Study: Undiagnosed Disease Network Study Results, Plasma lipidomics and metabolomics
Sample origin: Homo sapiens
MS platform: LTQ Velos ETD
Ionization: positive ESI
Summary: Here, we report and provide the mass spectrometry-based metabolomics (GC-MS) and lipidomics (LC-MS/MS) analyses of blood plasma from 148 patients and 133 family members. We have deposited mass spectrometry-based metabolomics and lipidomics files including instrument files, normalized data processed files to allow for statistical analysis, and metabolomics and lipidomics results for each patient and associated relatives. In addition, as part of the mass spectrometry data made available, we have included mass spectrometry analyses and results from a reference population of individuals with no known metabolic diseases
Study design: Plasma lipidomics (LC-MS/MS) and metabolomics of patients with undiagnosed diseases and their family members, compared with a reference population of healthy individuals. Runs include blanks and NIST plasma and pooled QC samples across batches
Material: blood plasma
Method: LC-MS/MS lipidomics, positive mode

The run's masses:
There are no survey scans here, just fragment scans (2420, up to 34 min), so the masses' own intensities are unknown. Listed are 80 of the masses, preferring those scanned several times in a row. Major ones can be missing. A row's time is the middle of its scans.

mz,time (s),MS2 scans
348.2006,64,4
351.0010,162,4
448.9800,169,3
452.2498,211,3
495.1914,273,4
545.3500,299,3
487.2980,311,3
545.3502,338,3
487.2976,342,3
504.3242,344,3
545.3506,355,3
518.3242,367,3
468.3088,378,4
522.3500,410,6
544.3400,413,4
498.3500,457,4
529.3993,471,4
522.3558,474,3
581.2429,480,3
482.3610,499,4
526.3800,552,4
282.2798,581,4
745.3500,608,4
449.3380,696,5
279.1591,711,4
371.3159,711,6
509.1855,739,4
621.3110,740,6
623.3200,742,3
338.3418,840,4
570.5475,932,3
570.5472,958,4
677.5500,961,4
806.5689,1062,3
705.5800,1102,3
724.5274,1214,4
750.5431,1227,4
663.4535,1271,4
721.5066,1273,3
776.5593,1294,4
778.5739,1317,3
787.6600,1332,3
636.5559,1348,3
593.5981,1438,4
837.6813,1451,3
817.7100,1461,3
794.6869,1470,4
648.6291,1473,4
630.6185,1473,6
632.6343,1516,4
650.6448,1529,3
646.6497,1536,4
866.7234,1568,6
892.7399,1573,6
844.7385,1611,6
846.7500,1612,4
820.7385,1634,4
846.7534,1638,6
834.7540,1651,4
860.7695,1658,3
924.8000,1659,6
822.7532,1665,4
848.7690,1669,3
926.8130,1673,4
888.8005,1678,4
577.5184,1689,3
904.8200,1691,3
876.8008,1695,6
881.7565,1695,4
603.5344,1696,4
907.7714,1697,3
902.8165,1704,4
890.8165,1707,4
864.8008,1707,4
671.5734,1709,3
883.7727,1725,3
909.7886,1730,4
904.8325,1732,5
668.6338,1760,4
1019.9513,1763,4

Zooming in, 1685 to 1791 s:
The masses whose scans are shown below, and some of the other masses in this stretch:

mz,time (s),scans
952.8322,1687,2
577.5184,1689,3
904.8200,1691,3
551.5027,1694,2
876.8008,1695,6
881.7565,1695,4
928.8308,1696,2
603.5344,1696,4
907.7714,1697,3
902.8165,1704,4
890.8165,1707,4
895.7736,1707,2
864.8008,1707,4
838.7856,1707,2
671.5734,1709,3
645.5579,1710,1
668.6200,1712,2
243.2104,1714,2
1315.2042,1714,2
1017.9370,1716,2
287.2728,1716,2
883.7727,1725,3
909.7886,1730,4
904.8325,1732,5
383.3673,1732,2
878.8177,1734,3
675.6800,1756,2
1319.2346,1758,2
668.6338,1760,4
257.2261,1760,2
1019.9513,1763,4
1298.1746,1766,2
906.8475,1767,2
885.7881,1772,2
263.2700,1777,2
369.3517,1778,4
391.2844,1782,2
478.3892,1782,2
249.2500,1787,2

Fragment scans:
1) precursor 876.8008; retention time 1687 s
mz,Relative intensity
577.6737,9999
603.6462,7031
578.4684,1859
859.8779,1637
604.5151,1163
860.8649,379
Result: Composition C55H106NO6+; not identified further. A better scan would help confirm this.

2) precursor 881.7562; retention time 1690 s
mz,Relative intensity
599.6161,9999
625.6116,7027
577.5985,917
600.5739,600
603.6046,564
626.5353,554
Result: Ion C55H102NaO6+, likely [M+Na]+ of C55H102O6; structure open. Estimated probability 0.90. Likely class: Glycerolipids. A better scan would help confirm this.
Annotated peaks: 599.6161 C42H79O+ | 603.6046 C39H80NaO2+ | 625.6116 C40H81O4+

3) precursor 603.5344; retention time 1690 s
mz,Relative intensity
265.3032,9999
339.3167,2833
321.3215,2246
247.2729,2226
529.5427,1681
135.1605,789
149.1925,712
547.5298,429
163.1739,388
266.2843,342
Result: Tentative composition C39H71O4+. A better scan would help confirm this.

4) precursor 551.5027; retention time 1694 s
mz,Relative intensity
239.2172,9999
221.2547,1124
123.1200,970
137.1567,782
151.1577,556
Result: Composition C35H67O4+; not identified further. A better scan would help confirm this.

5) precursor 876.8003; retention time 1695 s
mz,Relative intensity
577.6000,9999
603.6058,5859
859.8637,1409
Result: Appears at about the same time as scan 2, and together they fit one molecule, C55H102O6, as [M+Na]+ there and [M+NH4]+ here. The ion is then C55H106NO6+.

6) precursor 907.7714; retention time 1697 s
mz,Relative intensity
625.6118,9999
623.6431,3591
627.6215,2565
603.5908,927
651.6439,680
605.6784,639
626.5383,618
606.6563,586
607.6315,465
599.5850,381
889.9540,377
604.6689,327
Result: Ion C57H104NaO6+, likely [M+Na]+ of C57H104O6; structure open. Estimated probability 0.91. Likely class: Glycerolipids. A better scan would help confirm this.
Annotated peaks: 625.6118 C40H81O4+

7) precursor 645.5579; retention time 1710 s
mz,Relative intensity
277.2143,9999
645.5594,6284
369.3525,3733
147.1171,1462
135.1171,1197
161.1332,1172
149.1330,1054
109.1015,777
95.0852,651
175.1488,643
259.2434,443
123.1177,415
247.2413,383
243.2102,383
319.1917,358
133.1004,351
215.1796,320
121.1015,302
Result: Tentatively the lipid CE 16:1 (C43H74O2, [M+Na]+). Estimated probability 0.61.
Annotated peaks: 95.0852 C7H11+ | 109.1015 C8H13+ | 123.1177 C9H15+ | 135.1171 C10H15+ | 147.1171 C11H15+ | 149.1330 C11H17+ | 161.1332 C12H17+ | 175.1488 C13H19+ | 259.2434 C19H31+ | 277.2143 C16H30NaO2+ | 369.3525 C27H45+ | 645.5594 C43H74NaO2+ precursor

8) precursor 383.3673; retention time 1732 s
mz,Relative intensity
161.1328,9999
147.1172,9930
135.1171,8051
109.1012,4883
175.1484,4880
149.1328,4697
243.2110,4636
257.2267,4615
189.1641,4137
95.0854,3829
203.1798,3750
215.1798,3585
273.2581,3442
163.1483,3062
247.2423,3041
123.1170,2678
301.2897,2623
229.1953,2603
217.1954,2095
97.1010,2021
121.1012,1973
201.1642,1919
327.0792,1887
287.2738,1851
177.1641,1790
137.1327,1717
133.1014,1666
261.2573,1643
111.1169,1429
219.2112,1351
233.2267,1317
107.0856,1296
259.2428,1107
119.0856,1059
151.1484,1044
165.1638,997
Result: Composition C28H47+; not identified further. Estimated probability 1.00. Likely class: Steroids and steroid derivatives.
Annotated peaks: 95.0854 C7H11+ | 97.1010 C7H13+ | 107.0856 C8H11+ | 109.1012 C8H13+ | 111.1169 C8H15+ | 119.0856 C9H11+ | 121.1012 C9H13+ | 123.1170 C9H15+ | 133.1014 C10H13+ | 135.1171 C10H15+ | 137.1327 C10H17+ | 147.1172 C11H15+ | 149.1328 C11H17+ | 151.1484 C11H19+ | 161.1328 C12H17+ | 163.1483 C12H19+ | 165.1638 C12H21+ | 175.1484 C13H19+ | 177.1641 C13H21+ | 189.1641 C14H21+ (C14H26 lost) | 201.1642 C15H21+ (C13H26 lost) | 203.1798 C15H23+ (C13H24 lost) | 215.1798 C16H23+ (C12H24 lost) | 217.1954 C16H25+ (C12H22 lost) | 219.2112 C16H27+ (C12H20 lost) | 229.1953 C17H25+ (C11H22 lost) | 233.2267 C17H29+ (C11H18 lost) | 243.2110 C18H27+ (C10H20 lost) | 247.2423 C18H31+ (C10H16 lost) | 257.2267 C19H29+ (C9H18 lost) | 259.2428 C19H31+ (C9H16 lost) | 261.2573 C19H33+ (C9H14 lost) | 273.2581 C20H33+ (C8H14 lost) | 287.2738 C21H35+ (C7H12 lost) | 301.2897 C22H37+ (C6H10 lost)
Candidates, with the chance of each: Campesterol, CC(C)C(C)CCC(C)C1CCC2C3CC=C4CC(O)CCC4(C)C3CCC12C as [M+H-H2O]+ 0.26 | 6alpha-hydroxycampestanol, CC(C)C(C)CCC(C)C1CCC2C3CC(O)C4CC(O)CCC4(C)C3CCC12C as [M+H-2H2O]+ 0.04 | something else 0.70

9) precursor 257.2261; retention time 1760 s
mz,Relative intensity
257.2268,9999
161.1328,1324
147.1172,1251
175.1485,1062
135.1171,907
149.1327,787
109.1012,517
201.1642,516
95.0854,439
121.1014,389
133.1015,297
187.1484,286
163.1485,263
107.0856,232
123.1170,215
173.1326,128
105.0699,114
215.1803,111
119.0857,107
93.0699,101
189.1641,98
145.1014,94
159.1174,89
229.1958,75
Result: Composition C19H29+; not identified further. Estimated probability 1.00. Likely class: Steroids and steroid derivatives.
Annotated peaks: 93.0699 C7H9+ (C12H20 lost) | 95.0854 C7H11+ (C12H18 lost) | 105.0699 C8H9+ (C11H20 lost) | 107.0856 C8H11+ (C11H18 lost) | 109.1012 C8H13+ (C11H16 lost) | 119.0857 C9H11+ (C10H18 lost) | 121.1014 C9H13+ (C10H16 lost) | 123.1170 C9H15+ (C10H14 lost) | 133.1015 C10H13+ (C9H16 lost) | 135.1171 C10H15+ (C9H14 lost) | 145.1014 C11H13+ (C8H16 lost) | 147.1172 C11H15+ (C8H14 lost) | 149.1327 C11H17+ (C8H12 lost) | 159.1174 C12H15+ (C7H14 lost) | 161.1328 C12H17+ (C7H12 lost) | 163.1485 C12H19+ (C7H10 lost) | 173.1326 C13H17+ (C6H12 lost) | 175.1485 C13H19+ (C6H10 lost) | 187.1484 C14H19+ (C5H10 lost) | 189.1641 C14H21+ (C5H8 lost) | 201.1642 C15H21+ (C4H8 lost) | 215.1803 C16H23+ (C3H6 lost) | 229.1958 C17H25+ (C2H4 lost) | 257.2268 C19H29+ precursor

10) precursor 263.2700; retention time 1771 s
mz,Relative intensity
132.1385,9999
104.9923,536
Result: Tentative composition C14H35N2O2+. Estimated probability 0.74.
Annotated peaks: 132.1385 C7H18NO+ (C7H17NO lost)

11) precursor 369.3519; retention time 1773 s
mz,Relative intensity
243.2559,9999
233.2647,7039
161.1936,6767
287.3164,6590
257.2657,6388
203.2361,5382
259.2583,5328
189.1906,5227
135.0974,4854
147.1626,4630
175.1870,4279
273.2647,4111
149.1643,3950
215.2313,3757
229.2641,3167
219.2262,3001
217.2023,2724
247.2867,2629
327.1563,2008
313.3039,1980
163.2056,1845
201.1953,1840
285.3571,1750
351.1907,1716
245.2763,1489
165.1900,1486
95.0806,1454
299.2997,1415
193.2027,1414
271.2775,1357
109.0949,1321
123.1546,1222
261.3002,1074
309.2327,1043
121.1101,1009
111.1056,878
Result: Composition C27H45+; not identified further. A better scan would help confirm this. Some main peaks are unassigned, so the spectrum may be mixed.

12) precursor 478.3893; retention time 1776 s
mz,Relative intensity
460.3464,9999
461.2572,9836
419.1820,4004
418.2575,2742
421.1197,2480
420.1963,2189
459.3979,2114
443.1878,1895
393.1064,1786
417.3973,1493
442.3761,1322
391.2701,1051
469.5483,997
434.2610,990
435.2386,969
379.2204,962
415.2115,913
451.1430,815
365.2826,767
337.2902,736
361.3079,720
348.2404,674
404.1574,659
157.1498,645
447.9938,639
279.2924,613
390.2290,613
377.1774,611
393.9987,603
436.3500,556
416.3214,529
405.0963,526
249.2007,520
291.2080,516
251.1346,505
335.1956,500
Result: Tentative composition C29H52NO4+. A better scan would help confirm this.

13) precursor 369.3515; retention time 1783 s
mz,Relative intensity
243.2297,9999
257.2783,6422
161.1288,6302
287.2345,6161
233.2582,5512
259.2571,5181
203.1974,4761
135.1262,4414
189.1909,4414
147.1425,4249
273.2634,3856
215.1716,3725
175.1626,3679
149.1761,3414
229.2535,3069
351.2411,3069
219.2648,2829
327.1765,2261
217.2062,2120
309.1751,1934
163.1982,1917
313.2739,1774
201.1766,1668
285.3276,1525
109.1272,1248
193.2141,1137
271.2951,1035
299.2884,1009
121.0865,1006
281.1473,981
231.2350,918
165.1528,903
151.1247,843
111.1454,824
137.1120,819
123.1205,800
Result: Tentative composition C27H45+. A better scan would help confirm this. Some main peaks are unassigned, so the spectrum may be mixed.

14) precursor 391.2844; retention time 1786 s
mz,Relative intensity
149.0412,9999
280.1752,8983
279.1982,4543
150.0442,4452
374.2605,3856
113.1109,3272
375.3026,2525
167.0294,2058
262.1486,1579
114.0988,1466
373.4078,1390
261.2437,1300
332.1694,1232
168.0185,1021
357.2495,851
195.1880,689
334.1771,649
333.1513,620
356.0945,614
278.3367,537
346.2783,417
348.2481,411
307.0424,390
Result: Composition C24H39O4+; not identified further. A better scan would help confirm this. Some main peaks are unassigned, so the spectrum may be mixed.

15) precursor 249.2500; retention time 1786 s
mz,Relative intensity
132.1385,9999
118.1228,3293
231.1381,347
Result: No formula scored well. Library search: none.

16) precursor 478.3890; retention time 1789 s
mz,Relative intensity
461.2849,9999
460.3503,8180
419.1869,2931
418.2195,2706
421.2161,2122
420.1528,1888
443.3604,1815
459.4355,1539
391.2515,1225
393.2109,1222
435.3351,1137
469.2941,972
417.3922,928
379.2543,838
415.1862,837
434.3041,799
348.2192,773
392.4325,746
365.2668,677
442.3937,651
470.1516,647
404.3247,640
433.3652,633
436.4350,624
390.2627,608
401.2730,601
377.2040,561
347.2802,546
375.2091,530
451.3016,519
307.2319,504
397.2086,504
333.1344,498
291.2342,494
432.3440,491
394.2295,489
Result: Composition C29H52NO4+; not identified further. A better scan would help confirm this.

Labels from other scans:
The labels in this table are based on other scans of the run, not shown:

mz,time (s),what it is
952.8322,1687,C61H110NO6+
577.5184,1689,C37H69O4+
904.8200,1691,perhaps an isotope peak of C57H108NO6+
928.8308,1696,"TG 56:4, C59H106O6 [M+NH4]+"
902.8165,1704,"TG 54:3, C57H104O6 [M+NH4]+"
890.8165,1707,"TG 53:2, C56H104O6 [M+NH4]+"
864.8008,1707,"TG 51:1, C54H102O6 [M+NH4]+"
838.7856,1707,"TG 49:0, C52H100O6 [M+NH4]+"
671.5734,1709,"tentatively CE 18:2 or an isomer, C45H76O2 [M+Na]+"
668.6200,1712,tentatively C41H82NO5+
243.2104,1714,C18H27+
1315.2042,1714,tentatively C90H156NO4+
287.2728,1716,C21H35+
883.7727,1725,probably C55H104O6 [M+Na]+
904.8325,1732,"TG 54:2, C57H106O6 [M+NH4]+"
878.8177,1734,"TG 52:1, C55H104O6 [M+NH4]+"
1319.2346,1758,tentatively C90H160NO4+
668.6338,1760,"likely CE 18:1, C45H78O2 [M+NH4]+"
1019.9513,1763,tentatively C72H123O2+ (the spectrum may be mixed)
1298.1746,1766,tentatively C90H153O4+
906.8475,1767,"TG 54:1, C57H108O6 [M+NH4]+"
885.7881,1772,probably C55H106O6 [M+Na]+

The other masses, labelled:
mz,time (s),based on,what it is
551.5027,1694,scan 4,probably C35H67O4+
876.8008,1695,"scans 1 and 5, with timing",probably [M+NH4]+ of the molecule that gives 881.7565 (C55H102O6)
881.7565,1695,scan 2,probably C55H102O6 [M+Na]+
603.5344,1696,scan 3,tentatively C39H71O4+
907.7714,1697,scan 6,probably C57H104O6 [M+Na]+
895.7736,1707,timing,probably [M+Na]+ of the molecule that gives 890.8165 (TG 53:2)
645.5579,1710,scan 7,"tentatively CE 16:1, C43H74O2 [M+Na]+"
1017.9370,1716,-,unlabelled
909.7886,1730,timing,probably [M+Na]+ of the molecule that gives 904.8325 (TG 54:2)
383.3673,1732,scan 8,C28H47+
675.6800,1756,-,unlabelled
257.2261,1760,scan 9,C19H29+
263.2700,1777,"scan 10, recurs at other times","tentatively C14H35N2O2+ (perhaps background, or a peak's tail)"
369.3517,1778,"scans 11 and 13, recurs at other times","probably C27H45+ (the spectrum may be mixed) (perhaps background, or a peak's tail)"
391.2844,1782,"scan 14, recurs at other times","probably C24H39O4+ (the spectrum may be mixed) (perhaps background, or a peak's tail)"
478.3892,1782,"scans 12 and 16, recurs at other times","tentatively C29H52NO4+ (perhaps background, or a peak's tail)"
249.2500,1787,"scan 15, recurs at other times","unlabelled (perhaps background, or a peak's tail)"

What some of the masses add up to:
- At 1695 s, 2 masses probably come from one molecule, C55H102O6: 881.7565 [M+Na]+ and 876.8008 [M+NH4]+.
- At 1707 s, 2 masses probably come from one molecule, TG 53:2 (C56H104O6): 890.8165 [M+NH4]+ and 895.7736 [M+Na]+.
- At 1732 s, 2 masses probably come from one molecule, TG 54:2 (C57H106O6): 904.8325 [M+NH4]+ and 909.7886 [M+Na]+.